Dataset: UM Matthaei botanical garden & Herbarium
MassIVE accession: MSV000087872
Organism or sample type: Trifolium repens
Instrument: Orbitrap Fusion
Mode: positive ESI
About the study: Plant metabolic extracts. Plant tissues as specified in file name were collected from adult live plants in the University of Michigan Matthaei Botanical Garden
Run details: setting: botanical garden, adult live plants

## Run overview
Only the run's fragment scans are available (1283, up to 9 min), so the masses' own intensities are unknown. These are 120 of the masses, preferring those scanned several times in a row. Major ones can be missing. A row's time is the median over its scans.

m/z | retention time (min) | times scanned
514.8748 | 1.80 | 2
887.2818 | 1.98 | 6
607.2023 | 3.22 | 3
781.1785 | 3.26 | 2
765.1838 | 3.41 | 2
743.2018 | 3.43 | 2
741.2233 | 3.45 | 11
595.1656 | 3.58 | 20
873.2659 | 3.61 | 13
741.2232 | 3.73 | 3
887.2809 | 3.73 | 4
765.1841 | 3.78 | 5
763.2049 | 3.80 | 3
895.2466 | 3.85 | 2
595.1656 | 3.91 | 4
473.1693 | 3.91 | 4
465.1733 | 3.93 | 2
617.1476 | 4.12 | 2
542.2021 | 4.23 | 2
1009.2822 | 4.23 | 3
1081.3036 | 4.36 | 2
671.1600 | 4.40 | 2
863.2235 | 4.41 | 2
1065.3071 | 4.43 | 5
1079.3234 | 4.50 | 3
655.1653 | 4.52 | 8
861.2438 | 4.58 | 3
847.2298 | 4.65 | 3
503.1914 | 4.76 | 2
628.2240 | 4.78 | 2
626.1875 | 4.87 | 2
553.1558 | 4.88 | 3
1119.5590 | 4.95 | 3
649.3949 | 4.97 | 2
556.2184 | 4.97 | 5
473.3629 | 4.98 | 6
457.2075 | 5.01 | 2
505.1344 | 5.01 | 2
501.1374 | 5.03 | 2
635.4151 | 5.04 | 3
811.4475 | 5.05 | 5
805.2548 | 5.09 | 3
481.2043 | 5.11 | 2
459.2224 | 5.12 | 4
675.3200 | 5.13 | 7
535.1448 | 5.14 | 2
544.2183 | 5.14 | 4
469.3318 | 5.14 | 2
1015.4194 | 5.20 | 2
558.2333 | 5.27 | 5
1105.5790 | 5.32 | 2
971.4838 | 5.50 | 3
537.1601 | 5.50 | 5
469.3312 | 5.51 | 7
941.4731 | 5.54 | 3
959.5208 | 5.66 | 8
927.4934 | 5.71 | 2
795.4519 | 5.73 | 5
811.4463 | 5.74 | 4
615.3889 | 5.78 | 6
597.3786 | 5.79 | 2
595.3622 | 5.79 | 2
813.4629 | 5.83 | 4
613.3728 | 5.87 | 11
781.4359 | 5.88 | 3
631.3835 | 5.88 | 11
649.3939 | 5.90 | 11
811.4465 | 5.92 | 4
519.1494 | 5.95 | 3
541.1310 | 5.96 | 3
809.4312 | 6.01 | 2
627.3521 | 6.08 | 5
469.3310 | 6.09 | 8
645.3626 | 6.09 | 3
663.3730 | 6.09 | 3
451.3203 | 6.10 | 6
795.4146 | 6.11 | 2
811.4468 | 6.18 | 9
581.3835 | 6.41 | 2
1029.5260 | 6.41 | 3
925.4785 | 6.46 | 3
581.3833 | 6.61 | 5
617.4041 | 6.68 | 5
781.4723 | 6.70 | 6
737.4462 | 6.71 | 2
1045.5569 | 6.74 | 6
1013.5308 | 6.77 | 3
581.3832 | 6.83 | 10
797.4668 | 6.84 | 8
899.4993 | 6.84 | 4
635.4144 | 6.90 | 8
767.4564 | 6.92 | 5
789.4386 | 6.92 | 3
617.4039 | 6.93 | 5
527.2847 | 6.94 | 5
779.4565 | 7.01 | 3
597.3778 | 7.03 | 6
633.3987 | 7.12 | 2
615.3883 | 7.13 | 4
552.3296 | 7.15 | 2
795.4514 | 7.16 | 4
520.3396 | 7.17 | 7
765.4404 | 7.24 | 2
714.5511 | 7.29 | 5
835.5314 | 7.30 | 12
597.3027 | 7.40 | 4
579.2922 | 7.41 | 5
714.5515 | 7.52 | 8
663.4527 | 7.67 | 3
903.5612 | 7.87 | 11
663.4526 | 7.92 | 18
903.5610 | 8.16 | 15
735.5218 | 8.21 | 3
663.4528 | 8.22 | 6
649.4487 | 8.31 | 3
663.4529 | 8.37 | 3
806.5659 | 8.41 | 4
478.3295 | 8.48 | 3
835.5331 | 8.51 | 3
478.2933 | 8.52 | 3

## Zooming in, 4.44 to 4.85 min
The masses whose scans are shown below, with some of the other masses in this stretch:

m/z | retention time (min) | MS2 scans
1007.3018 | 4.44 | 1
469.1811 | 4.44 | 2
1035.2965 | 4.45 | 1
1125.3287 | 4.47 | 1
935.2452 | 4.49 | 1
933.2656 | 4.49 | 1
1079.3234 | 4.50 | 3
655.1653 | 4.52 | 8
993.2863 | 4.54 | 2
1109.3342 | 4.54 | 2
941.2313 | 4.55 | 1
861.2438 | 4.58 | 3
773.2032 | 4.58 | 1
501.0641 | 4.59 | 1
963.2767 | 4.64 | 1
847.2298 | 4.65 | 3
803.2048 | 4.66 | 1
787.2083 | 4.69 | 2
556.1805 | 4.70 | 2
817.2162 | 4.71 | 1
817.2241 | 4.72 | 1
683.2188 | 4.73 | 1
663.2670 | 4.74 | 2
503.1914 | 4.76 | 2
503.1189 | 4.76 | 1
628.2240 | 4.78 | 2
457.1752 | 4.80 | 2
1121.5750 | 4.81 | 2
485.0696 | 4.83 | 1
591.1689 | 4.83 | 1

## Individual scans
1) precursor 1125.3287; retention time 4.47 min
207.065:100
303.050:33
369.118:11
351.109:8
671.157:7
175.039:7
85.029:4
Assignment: C50H61O29+; most likely C50H60O29 as [M+H]+. No structure assigned. (p = 0.77). Class: Flavonoids.
Fragment ions: 175.039: C10H7O3+ | 207.065: C11H11O4+ | 303.050: C15H11O7+ | 351.109: C17H19O8+ | 369.118: C17H21O9+

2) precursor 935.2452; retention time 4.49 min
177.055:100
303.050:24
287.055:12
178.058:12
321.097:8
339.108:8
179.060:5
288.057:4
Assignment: Tentatively COc1cc(C=CC(=O)OCC2OC(OC3C(Oc4c(-c5ccc(O)c(O)c5)oc5cc(OC6OC(CO)C(O)C(O)C6O)cc(O)c5c4=O)OCC(O)C3O)C(O)C(O)C2O)ccc1O or a related isomer (C42H46O24, [M+H]+). (p = 0.52). Class: Flavonoids.
Possible structures for C42H46O24 [M+H]+ (probability): 0.10 COc1cc(C=CC(=O)OCC2OC(OC3C(Oc4c(-c5ccc(O)c(O)c5)oc5cc(OC6OC(CO)C(O)C(O)C6O)cc(O)c5c4=O)OCC(O)C3O)C(O)C(O)C2O)ccc1O | 0.03 COc1cc(C=CC(=O)OCC2OC(Oc3c(-c4ccc(O)c(O)c4)oc4cc(OC5OC(CO)C(O)C(O)C5O)cc(O)c4c3=O)C(OC3OCC(O)C(O)C3O)C(O)C2O)ccc1O (in silico) | 0.87 something else
Fragment ions: 177.055: C10H9O3+ | 287.055: C15H11O6+ | 303.050: C15H11O7+ | 321.097: C16H17O7+ | 339.108: C16H19O8+

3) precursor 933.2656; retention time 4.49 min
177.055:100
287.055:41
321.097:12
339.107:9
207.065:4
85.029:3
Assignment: The ion is C43H49O23+. (p = 1.00). Class: Flavonoids.
Fragment ions: 177.055: C10H9O3+ | 207.065: C11H11O4+ | 287.055: C15H11O6+ | 321.097: C16H17O7+ | 339.107: C16H19O8+

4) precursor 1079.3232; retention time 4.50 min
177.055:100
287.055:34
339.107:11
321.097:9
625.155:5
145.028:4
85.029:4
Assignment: C49H59O27+; most likely C49H58O27 as [M+H]+. No structure assigned. (p = 0.96). Class: Flavonoids.
Possible structures for C49H58O27 [M+H]+ (probability): 0.10 COc1cc(C=CC(=O)OCC2OC(Oc3cc(O)c4c(=O)c(OC5OC(COC6OC(C)C(O)C(O)C6O)C(O)C(O)C5OC5OC(C)C(O)C(O)C5O)c(-c5ccc(O)cc5)oc4c3)C(O)C(O)C2O)ccc1O (in silico) | 0.04 COc1cc(C=CC(=O)OCC2OC(OC3C(Oc4c(-c5ccc(O)cc5)oc5cc(OC6OC(C)C(O)C(O)C6O)cc(O)c5c4=O)OC(COC4OC(C)C(O)C(O)C4O)C(O)C3O)C(O)C(O)C2O)ccc1O (in silico) | 0.03 COc1cc(C=CC(=O)OCC2OC(Oc3cc(O)c4c(=O)c(OC5OC(COC6OC(C)C(O)C(O)C6O)C(O)C(O)C5O)c(-c5ccc(O)cc5)oc4c3)C(OC3OC(C)C(O)C(O)C3O)C(O)C2O)ccc1O (in silico) | 0.83 something else
Fragment ions: 145.028: C9H5O2+ | 177.055: C10H9O3+ | 287.055: C15H11O6+ | 321.097: C16H17O7+ | 339.107: C16H19O8+ | 625.155: C31H29O14+

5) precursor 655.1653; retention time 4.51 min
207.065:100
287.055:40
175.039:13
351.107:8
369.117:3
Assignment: C32H31O15+; most likely C32H30O15 as [M+H]+. No structure assigned. (p = 0.99). Class: Flavonoids.
Possible structures for C32H30O15 [M+H]+ (probability): 0.14 COc1cc(C=CC(=O)OCC2OC(Oc3cc(O)c4c(=O)cc(-c5ccc(O)c(O)c5)oc4c3)C(O)C(O)C2O)cc(OC)c1O (in silico) | 0.05 COc1cc(C=CC(=O)OC2C(CO)OC(Oc3cc4c(O)cc(=O)cc-4oc3-c3ccc(O)c(O)c3)C(O)C2O)cc(OC)c1O | 0.05 COc1cc(C=CC(=O)OCC2OC(Oc3cc4c(=O)cc(O)cc-4oc3-c3ccc(O)c(O)c3)C(O)C(O)C2O)cc(OC)c1O (in silico) | 0.03 COc1cc(C=CC(=O)OCC2OC(Oc3cc4oc(-c5ccc(O)cc5)cc(=O)c4c(O)c3O)C(O)C(O)C2O)cc(OC)c1O (in silico) | 0.73 something else
Fragment ions: 175.039: C10H7O3+ | 207.065: C11H11O4+ | 287.055: C15H11O6+ | 351.107: C17H19O8+

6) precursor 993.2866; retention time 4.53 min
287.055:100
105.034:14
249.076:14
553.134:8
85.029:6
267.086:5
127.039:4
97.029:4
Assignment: C45H53O25+; most likely C45H52O25 as [M+H]+. No structure assigned. (p = 0.98). Class: Flavonoids.
Fragment ions: 85.029: C4H5O2+ | 105.034: C7H5O+ | 127.039: C6H7O3+ | 249.076: C13H13O5+ | 267.086: C13H15O6+ | 287.055: C15H11O6+ | 553.134: C28H25O12+

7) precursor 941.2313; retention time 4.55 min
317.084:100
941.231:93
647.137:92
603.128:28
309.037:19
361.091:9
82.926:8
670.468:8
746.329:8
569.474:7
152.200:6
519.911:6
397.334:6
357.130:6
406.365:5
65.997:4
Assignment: C42H46NaO23+; most likely C42H46O23 as [M+Na]+. No structure assigned. (p = 0.82).
Fragment ions: 309.037: C15H10NaO6+ | 317.084: C11H18NaO9+ | 357.130: C18H22NaO6+ | 603.128: C17H31O23+ | 941.231: C42H46NaO23+ precursor

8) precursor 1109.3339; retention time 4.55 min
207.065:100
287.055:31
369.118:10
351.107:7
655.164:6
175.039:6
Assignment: C50H61O28+; most likely C50H60O28 as [M+H]+. No structure assigned. (p = 0.91). Class: Flavonoids.
Possible structures for C50H60O28 [M+H]+ (probability): 0.04 COc1cc(C=CC(=O)OCC2OC(OC3C(Oc4c(-c5ccc(O)cc5)oc5cc(OC6OC(C)C(O)C(O)C6O)cc(O)c5c4=O)OC(COC4OC(C)C(O)C(O)C4O)C(O)C3O)C(O)C(O)C2O)cc(OC)c1O (in silico) | 0.03 COc1cc(C=CC(=O)OCC2OC(Oc3cc(O)c4c(=O)c(OC5OC(COC6OC(C)C(O)C(O)C6O)C(O)C(O)C5OC5OC(C)C(O)C(O)C5O)c(-c5ccc(O)cc5)oc4c3)C(O)C(O)C2O)cc(OC)c1O (in silico) | 0.03 COc1cc(C=CC(=O)OCC2OC(OCC3OC(Oc4c(-c5ccc(O)cc5)oc5cc(OC6OC(C)C(O)C(O)C6O)cc(O)c5c4=O)C(OC4OC(C)C(O)C(O)C4O)C(O)C3O)C(O)C(O)C2O)cc(OC)c1O (in silico) | 0.90 something else
Fragment ions: 175.039: C10H7O3+ | 207.065: C11H11O4+ | 287.055: C15H11O6+ | 351.107: C17H19O8+ | 369.118: C17H21O9+ | 655.164: C32H31O15+

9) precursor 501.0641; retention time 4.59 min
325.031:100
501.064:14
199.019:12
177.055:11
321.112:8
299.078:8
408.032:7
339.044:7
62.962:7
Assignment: Likely Quercetin-3-O-glucuronide, O=C(O)C1OC(Oc2c(-c3ccc(O)c(O)c3)oc3cc(O)cc(O)c3c2=O)C(O)C(O)C1O or a close isomer (C21H18O13, [M+Na]+). (p = 0.71). Class: Flavonoids.
Fragment ions: 177.055: C10H9O3+ | 325.031: C15H10NaO7+ (C6H8O6 lost) | 501.064: C21H18NaO13+ precursor

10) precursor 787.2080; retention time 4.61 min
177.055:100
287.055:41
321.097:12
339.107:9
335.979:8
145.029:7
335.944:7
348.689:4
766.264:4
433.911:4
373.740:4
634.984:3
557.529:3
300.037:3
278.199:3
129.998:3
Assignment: C37H39O19+; most likely C37H38O19 as [M+H]+. No structure assigned. (p = 0.95). Class: Flavonoids.
Possible structures for C37H38O19 [M+H]+ (probability): 0.09 COc1cc(C=CC(=O)OCC2OC(OC3C(Oc4c(-c5ccc(O)cc5)oc5cc(O)cc(O)c5c4=O)OC(CO)C(O)C3O)C(O)C(O)C2O)ccc1O | 0.05 COc1cc(C=CC(=O)OCC2OC(Oc3c(-c4ccc(O)cc4)oc4cc(OC5OC(CO)C(O)C(O)C5O)cc(O)c4c3=O)C(O)C(O)C2O)ccc1O | 0.05 COc1cc(C=CC(=O)OC2C(Oc3cc(O)c4c(=O)c(OC5OC(CO)C(O)C(O)C5O)c(-c5ccc(O)cc5)oc4c3)OC(CO)C(O)C2O)ccc1O | 0.04 Allivictoside F, COc1cc(C=CC(=O)OC2C(Oc3c(-c4ccc(O)cc4)oc4cc(OC5OC(CO)C(O)C(O)C5O)cc(O)c4c3=O)OC(CO)C(O)C2O)ccc1O | 0.77 something else
Fragment ions: 145.029: C9H5O2+ | 177.055: C10H9O3+ | 287.055: C15H11O6+ | 321.097: C16H17O7+ | 339.107: C16H19O8+

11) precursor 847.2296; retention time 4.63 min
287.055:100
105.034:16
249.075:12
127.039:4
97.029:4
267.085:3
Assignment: Level 3: related to the [M+H]+ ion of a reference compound, O=c1c(OC2OC(CO)C(O)C(OC3OC(CO)C(O)C(O)C3OC3OCC(O)C(O)C3O)C2O)c(-c2ccc(O)cc2)oc2cc(O)cc(O)c12, with +C7H4O (+104.0262 Da). That gives C39H42O21 ([M+H]+). Probably a benzoyl group added; the site is not known. The formula is firmer than the structure.
Fragment ions: 97.029: C5H5O2+ | 127.039: C6H7O3+ | 249.075: C13H13O5+ | 267.085: C13H15O6+ | 287.055: C15H11O6+

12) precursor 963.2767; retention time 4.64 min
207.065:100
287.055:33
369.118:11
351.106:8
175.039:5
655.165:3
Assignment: C44H51O24+; most likely C44H50O24 as [M+H]+. No structure assigned. (p = 0.99). Class: Flavonoids.
Possible structures for C44H50O24 [M+H]+ (probability): 0.07 COc1cc(C=CC(=O)OCC2OC(Oc3cc(O)c4c(=O)c(OC5OC(CO)C(O)C(O)C5OC5OC(C)C(O)C(O)C5O)c(-c5ccc(O)cc5)oc4c3)C(O)C(O)C2O)cc(OC)c1O (in silico) | 0.05 COc1cc(C=CC(=O)OCC2OC(OC3C(Oc4c(-c5ccc(O)cc5)oc5cc(OC6OC(C)C(O)C(O)C6O)cc(O)c5c4=O)OC(CO)C(O)C3O)C(O)C(O)C2O)cc(OC)c1O | 0.04 COc1cc(C=CC(=O)OC2C(OC3C(Oc4c(-c5ccc(O)cc5)oc5cc(OC6OC(C)C(O)C(O)C6O)cc(O)c5c4=O)OC(CO)C(O)C3O)OC(CO)C(O)C2O)cc(OC)c1O | 0.03 COc1cc(C=CC(=O)OCC2OC(Oc3cc(O)c4c(=O)c(OC5OC(COC6OC(C)C(O)C(O)C6O)C(O)C(O)C5O)c(-c5ccc(O)cc5)oc4c3)C(O)C(O)C2O)cc(OC)c1O (in silico) | 0.81 something else
Fragment ions: 175.039: C10H7O3+ | 207.065: C11H11O4+ | 287.055: C15H11O6+ | 351.106: C17H19O8+ | 369.118: C17H21O9+

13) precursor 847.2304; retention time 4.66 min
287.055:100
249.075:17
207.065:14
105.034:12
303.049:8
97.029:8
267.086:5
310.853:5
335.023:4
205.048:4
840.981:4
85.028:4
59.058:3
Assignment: C39H43O21+; most likely C39H42O21 as [M+H]+. No structure assigned. (p = 0.98). Class: Flavonoids.
Possible structures for C39H42O21 [M+H]+ (probability): 0.10 O=C(OCC1OC(Oc2cc(O)c3c(=O)c(OC4OC(CO)C(O)C(O)C4OC4OCC(O)C(O)C4O)c(-c4ccc(O)cc4)oc3c2)C(O)C(O)C1O)c1ccccc1 (in silico) | 0.90 something else
Fragment ions: 97.029: C5H5O2+ | 105.034: C7H5O+ | 207.065: C11H11O4+ | 249.075: C13H13O5+ | 267.086: C13H15O6+ | 287.055: C15H11O6+ | 303.049: C15H11O7+

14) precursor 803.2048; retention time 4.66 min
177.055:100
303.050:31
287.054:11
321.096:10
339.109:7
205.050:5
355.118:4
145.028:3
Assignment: The ion is C37H39O20+. (p = 0.99). Class: Flavonoids.
Fragment ions: 177.055: C10H9O3+ | 205.050: C11H9O4+ | 287.054: C15H11O6+ | 303.050: C15H11O7+ | 321.096: C16H17O7+ | 339.109: C16H19O8+

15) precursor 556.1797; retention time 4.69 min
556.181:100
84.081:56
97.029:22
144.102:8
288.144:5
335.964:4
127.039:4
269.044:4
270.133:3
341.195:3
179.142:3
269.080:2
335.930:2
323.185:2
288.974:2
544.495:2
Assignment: Fragments with one fitting formula: 97.029 C5H5O2+, 84.081 C5H10N+. Possible markers: 84.081 (lysine or pipecolate immonium).

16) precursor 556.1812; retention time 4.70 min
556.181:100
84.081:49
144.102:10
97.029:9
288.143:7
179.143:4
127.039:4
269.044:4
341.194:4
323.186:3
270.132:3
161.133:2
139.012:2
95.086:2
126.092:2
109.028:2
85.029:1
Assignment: Candidate ion formulas, none certain: C28H30NO11+ 0.77. If C28H30NO11+: assigned ions: 288.143 C13H22NO6+, 269.044 C15H9O5+, 179.143 C12H19O+, 161.133 C12H17+, 144.102 C7H14NO2+, 127.039 C6H7O3+, 97.029 C5H5O2+, 84.081 C5H10N+.

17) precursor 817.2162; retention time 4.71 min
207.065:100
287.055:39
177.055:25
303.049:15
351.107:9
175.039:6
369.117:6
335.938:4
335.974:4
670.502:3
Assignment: Tentatively COc1cc(C=CC(=O)OCC2OC(Oc3cc(O)c4c(=O)c(OC5OC(CO)C(O)C(O)C5O)c(-c5ccc(O)cc5)oc4c3)C(O)C(O)C2O)cc(OC)c1O or a related isomer (C38H40O20, [M+H]+). (p = 0.52). Class: Flavonoids.
Possible structures for C38H40O20 [M+H]+ (probability): 0.24 COc1cc(C=CC(=O)OCC2OC(Oc3cc(O)c4c(=O)c(OC5OC(CO)C(O)C(O)C5O)c(-c5ccc(O)cc5)oc4c3)C(O)C(O)C2O)cc(OC)c1O | 0.13 COc1cc(C=CC(=O)OCC2OC(Oc3ccc(-c4oc5cc(O)cc(O)c5c(=O)c4OC4OC(CO)C(O)C(O)C4O)cc3)C(O)C(O)C2O)cc(OC)c1O | 0.10 COc1cc(C=CC(=O)OC2C(COC3OC(CO)C(O)C(O)C3O)OC(Oc3cc4c(O)cc(=O)cc-4oc3-c3ccc(O)c(O)c3)C(O)C2O)cc(OC)c1O | 0.09 COc1cc(C=CC(=O)OCC2OC(Oc3c(-c4ccc(O)cc4)oc4cc(OC5OC(CO)C(O)C(O)C5O)cc(O)c4c3=O)C(O)C(O)C2O)cc(OC)c1O | 0.05 COc1cc(C=CC(=O)OC2C(Oc3c(-c4ccc(OC5OC(CO)C(O)C(O)C5O)cc4)oc4cc(O)cc(O)c4c3=O)OC(CO)C(O)C2O)cc(OC)c1O | 0.39 something else
Fragment ions: 175.039: C10H7O3+ | 177.055: C10H9O3+ | 207.065: C11H11O4+ | 287.055: C15H11O6+ | 303.049: C15H11O7+ | 351.107: C17H19O8+ | 369.117: C17H21O9+

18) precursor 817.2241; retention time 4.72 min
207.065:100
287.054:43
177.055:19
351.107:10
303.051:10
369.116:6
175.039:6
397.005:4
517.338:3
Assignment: Tentatively COc1cc(C=CC(=O)OCC2OC(Oc3cc(O)c4c(=O)c(OC5OC(CO)C(O)C(O)C5O)c(-c5ccc(O)cc5)oc4c3)C(O)C(O)C2O)cc(OC)c1O or a related isomer (C38H40O20, [M+H]+). (p = 0.53). Class: Flavonoids.
Possible structures for C38H40O20 [M+H]+ (probability): 0.24 COc1cc(C=CC(=O)OCC2OC(Oc3cc(O)c4c(=O)c(OC5OC(CO)C(O)C(O)C5O)c(-c5ccc(O)cc5)oc4c3)C(O)C(O)C2O)cc(OC)c1O | 0.13 COc1cc(C=CC(=O)OCC2OC(Oc3ccc(-c4oc5cc(O)cc(O)c5c(=O)c4OC4OC(CO)C(O)C(O)C4O)cc3)C(O)C(O)C2O)cc(OC)c1O | 0.10 COc1cc(C=CC(=O)OC2C(COC3OC(CO)C(O)C(O)C3O)OC(Oc3cc4c(O)cc(=O)cc-4oc3-c3ccc(O)c(O)c3)C(O)C2O)cc(OC)c1O | 0.09 COc1cc(C=CC(=O)OCC2OC(Oc3c(-c4ccc(O)cc4)oc4cc(OC5OC(CO)C(O)C(O)C5O)cc(O)c4c3=O)C(O)C(O)C2O)cc(OC)c1O | 0.05 COc1cc(C=CC(=O)OC2C(Oc3c(-c4ccc(OC5OC(CO)C(O)C(O)C5O)cc4)oc4cc(O)cc(O)c4c3=O)OC(CO)C(O)C2O)cc(OC)c1O | 0.39 something else
Fragment ions: 175.039: C10H7O3+ | 177.055: C10H9O3+ | 207.065: C11H11O4+ | 287.054: C15H11O6+ | 303.051: C15H11O7+ | 351.107: C17H19O8+ | 397.005: C15H9O13+

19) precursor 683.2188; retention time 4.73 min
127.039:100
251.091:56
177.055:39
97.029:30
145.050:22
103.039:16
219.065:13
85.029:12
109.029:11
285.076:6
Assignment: The ion is C31H39O17+. This scan alone may not settle the call. (p = 0.92).
Fragment ions: 85.029: C4H5O2+ | 97.029: C5H5O2+ | 103.039: C4H7O3+ | 109.029: C6H5O2+ | 127.039: C6H7O3+ | 145.050: C6H9O4+ | 177.055: C10H9O3+ | 219.065: C12H11O4+ | 251.091: C13H15O5+ | 285.076: C16H13O5+

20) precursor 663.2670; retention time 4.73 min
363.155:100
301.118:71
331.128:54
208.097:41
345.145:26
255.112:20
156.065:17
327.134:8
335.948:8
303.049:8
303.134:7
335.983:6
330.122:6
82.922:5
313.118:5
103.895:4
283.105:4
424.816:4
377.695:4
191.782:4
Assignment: Ion formula probably C34H39N4O10+. This ion alone may not settle the call. (p = 0.53).
Fragment ions: 156.065: C7H10NO3+ | 208.097: C11H14NO3+ | 255.112: C15H15N2O2+ | 283.105: C11H15N4O5+ | 301.118: C16H17N2O4+ | 303.049: C15H11O7+ | 303.134: C16H19N2O4+ | 313.118: C17H17N2O4+ | 327.134: C18H19N2O4+ | 331.128: C17H19N2O5+ | 345.145: C18H21N2O5+ | 363.155: C18H23N2O6+

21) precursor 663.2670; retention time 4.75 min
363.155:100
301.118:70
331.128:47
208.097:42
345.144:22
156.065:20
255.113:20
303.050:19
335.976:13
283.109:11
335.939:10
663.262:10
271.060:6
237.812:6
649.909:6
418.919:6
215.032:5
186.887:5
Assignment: Candidate ion formulas, none certain: C37H40N2NaO8+ 0.12.

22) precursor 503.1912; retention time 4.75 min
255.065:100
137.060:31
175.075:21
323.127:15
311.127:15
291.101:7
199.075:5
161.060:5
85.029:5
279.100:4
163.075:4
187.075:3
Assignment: Tentatively Dehydrodiconiferyl alcohol 4-O-beta-D-glucopyranoside, COc1cc(C2Oc3c(OC)cc(C=CCO)cc3C2CO)ccc1OC1OC(CO)C(O)C(O)C1O or a related isomer (C26H32O11, [M+H-H2O]+). (p = 0.61).
Possible structures for C26H32O11 [M+H-H2O]+ (probability): 0.34 Dehydrodiconiferyl alcohol 4-O-beta-D-glucopyranoside, COc1cc(C2Oc3c(OC)cc(C=CCO)cc3C2CO)ccc1OC1OC(CO)C(O)C(O)C1O | 0.66 something else
Fragment ions: 85.029: C4H5O2+ | 137.060: C8H9O2+ | 161.060: C10H9O2+ | 163.075: C10H11O2+ | 175.075: C11H11O2+ | 199.075: C13H11O2+ | 255.065: C15H11O4+ | 291.101: C19H15O3+ | 311.127: C19H19O4+ (C7H12O6 lost) | 323.127: C20H19O4+ (C6H12O6 lost)

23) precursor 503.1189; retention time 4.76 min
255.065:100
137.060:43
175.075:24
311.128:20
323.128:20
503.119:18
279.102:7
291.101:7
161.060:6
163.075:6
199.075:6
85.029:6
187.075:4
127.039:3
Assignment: The ion is C24H23O12+. (p = 1.00).
Fragment ions: 85.029: C4H5O2+ | 137.060: C8H9O2+ | 161.060: C10H9O2+ | 163.075: C10H11O2+ | 175.075: C11H11O2+ | 199.075: C13H11O2+ | 255.065: C15H11O4+ | 279.102: C18H15O3+ | 291.101: C19H15O3+ | 311.128: C19H19O4+ (C5H4O8 lost) | 323.128: C20H19O4+ (C4H4O8 lost) | 503.119: C24H23O12+ precursor

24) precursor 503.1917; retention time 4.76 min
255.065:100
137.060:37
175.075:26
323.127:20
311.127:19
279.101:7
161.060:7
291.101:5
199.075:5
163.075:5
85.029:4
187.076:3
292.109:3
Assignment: Tentatively Dehydrodiconiferyl alcohol 4-O-beta-D-glucopyranoside, COc1cc(C2Oc3c(OC)cc(C=CCO)cc3C2CO)ccc1OC1OC(CO)C(O)C(O)C1O or a related isomer (C26H32O11, [M+H-H2O]+). (p = 0.61).
Possible structures for C26H32O11 [M+H-H2O]+ (probability): 0.34 Dehydrodiconiferyl alcohol 4-O-beta-D-glucopyranoside, COc1cc(C2Oc3c(OC)cc(C=CCO)cc3C2CO)ccc1OC1OC(CO)C(O)C(O)C1O | 0.66 something else
Fragment ions: 85.029: C4H5O2+ | 137.060: C8H9O2+ | 161.060: C10H9O2+ | 163.075: C10H11O2+ | 175.075: C11H11O2+ | 199.075: C13H11O2+ | 255.065: C15H11O4+ | 279.101: C18H15O3+ | 291.101: C19H15O3+ | 311.127: C19H19O4+ (C7H12O6 lost) | 323.127: C20H19O4+ (C6H12O6 lost)

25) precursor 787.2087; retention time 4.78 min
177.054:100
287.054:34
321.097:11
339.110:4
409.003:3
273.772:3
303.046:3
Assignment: C37H39O19+; most likely C37H38O19 as [M+H]+. No structure assigned. (p = 0.97). Class: Flavonoids.
Possible structures for C37H38O19 [M+H]+ (probability): 0.09 COc1cc(C=CC(=O)OCC2OC(OC3C(Oc4c(-c5ccc(O)cc5)oc5cc(O)cc(O)c5c4=O)OC(CO)C(O)C3O)C(O)C(O)C2O)ccc1O | 0.05 COc1cc(C=CC(=O)OCC2OC(Oc3c(-c4ccc(O)cc4)oc4cc(OC5OC(CO)C(O)C(O)C5O)cc(O)c4c3=O)C(O)C(O)C2O)ccc1O | 0.05 COc1cc(C=CC(=O)OC2C(Oc3cc(O)c4c(=O)c(OC5OC(CO)C(O)C(O)C5O)c(-c5ccc(O)cc5)oc4c3)OC(CO)C(O)C2O)ccc1O | 0.04 Allivictoside F, COc1cc(C=CC(=O)OC2C(Oc3c(-c4ccc(O)cc4)oc4cc(OC5OC(CO)C(O)C(O)C5O)cc(O)c4c3=O)OC(CO)C(O)C2O)ccc1O | 0.77 something else
Fragment ions: 177.054: C10H9O3+ | 287.054: C15H11O6+ | 321.097: C16H17O7+

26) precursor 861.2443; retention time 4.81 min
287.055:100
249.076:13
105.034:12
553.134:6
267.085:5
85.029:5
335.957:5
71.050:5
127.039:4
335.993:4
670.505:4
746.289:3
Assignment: C40H45O21+; most likely C40H44O21 as [M+H]+. No structure assigned. (p = 0.97). Class: Flavonoids.
Possible structures for C40H44O21 [M+H]+ (probability): 0.07 CC1OC(OC2C(Oc3c(-c4ccc(O)cc4)oc4cc(OC5OC(COC(=O)c6ccccc6)C(O)C(O)C5O)cc(O)c4c3=O)OC(CO)C(O)C2O)C(O)C(O)C1O (in silico) | 0.07 CC1OC(Oc2cc(O)c3c(=O)c(OC4OC(CO)C(O)C(O)C4OC4OC(COC(=O)c5ccccc5)C(O)C(O)C4O)c(-c4ccc(O)cc4)oc3c2)C(O)C(O)C1O (in silico) | 0.03 CC1OC(Oc2cc(O)c3c(=O)c(OC4OC(CO)C(O)C(O)C4O)c(-c4ccc(O)cc4)oc3c2)C(OC2OC(COC(=O)c3ccccc3)C(O)C(O)C2O)C(O)C1O | 0.03 CC1OC(OCC2OC(Oc3c(-c4ccc(O)cc4)oc4cc(OC5OC(COC(=O)c6ccccc6)C(O)C(O)C5O)cc(O)c4c3=O)C(O)C(O)C2O)C(O)C(O)C1O (in silico) | 0.80 something else
Fragment ions: 71.050: C4H7O+ | 85.029: C4H5O2+ | 105.034: C7H5O+ | 127.039: C6H7O3+ | 249.076: C13H13O5+ | 287.055: C15H11O6+ | 553.134: C28H25O12+

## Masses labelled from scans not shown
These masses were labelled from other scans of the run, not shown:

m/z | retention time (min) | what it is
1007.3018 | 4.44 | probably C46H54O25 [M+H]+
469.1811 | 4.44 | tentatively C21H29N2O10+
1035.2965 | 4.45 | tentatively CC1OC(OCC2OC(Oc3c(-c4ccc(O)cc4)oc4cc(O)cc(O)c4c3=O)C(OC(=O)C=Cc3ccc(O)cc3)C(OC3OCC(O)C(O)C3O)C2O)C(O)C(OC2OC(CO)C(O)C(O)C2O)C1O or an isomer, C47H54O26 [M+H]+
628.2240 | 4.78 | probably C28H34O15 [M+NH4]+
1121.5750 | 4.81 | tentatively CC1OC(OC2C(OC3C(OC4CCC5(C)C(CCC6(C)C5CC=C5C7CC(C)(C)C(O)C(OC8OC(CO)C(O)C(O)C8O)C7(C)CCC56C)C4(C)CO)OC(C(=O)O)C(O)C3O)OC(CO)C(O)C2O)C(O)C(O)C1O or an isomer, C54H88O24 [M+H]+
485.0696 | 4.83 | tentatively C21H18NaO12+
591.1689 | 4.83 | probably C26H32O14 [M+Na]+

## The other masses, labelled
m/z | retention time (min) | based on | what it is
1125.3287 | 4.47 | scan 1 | probably C50H60O29 [M+H]+
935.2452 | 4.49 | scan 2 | tentatively COc1cc(C=CC(=O)OCC2OC(OC3C(Oc4c(-c5ccc(O)c(O)c5)oc5cc(OC6OC(CO)C(O)C(O)C6O)cc(O)c5c4=O)OCC(O)C3O)C(O)C(O)C2O)ccc1O or an isomer, C42H46O24 [M+H]+
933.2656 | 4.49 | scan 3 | C43H49O23+
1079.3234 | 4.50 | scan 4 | probably C49H58O27 [M+H]+
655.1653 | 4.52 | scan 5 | probably C32H30O15 [M+H]+
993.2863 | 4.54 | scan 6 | probably C45H52O25 [M+H]+
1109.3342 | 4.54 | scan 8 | probably C50H60O28 [M+H]+
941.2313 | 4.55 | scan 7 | probably C42H46O23 [M+Na]+
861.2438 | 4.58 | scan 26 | probably C40H44O21 [M+H]+
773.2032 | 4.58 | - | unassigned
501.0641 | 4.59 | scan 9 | likely Quercetin-3-O-glucuronide or an isomer, C21H18O13 [M+Na]+
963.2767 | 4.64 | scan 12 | probably C44H50O24 [M+H]+
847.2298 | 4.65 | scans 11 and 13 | probably C39H42O21 [M+H]+
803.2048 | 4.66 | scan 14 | C37H39O20+
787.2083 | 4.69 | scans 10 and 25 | probably C37H38O19 [M+H]+
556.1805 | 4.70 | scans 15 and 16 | unassigned
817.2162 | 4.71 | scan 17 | tentatively COc1cc(C=CC(=O)OCC2OC(Oc3cc(O)c4c(=O)c(OC5OC(CO)C(O)C(O)C5O)c(-c5ccc(O)cc5)oc4c3)C(O)C(O)C2O)cc(OC)c1O or an isomer, C38H40O20 [M+H]+
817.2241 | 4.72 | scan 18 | tentatively COc1cc(C=CC(=O)OCC2OC(Oc3cc(O)c4c(=O)c(OC5OC(CO)C(O)C(O)C5O)c(-c5ccc(O)cc5)oc4c3)C(O)C(O)C2O)cc(OC)c1O or an isomer, C38H40O20 [M+H]+
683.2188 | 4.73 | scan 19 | probably C31H39O17+
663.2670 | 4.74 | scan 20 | tentatively C34H39N4O10+
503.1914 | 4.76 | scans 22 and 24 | tentatively Dehydrodiconiferyl alcohol 4-O-beta-D-glucopyranoside or an isomer, C26H32O11 [M+H-H2O]+
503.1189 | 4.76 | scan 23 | C24H23O12+
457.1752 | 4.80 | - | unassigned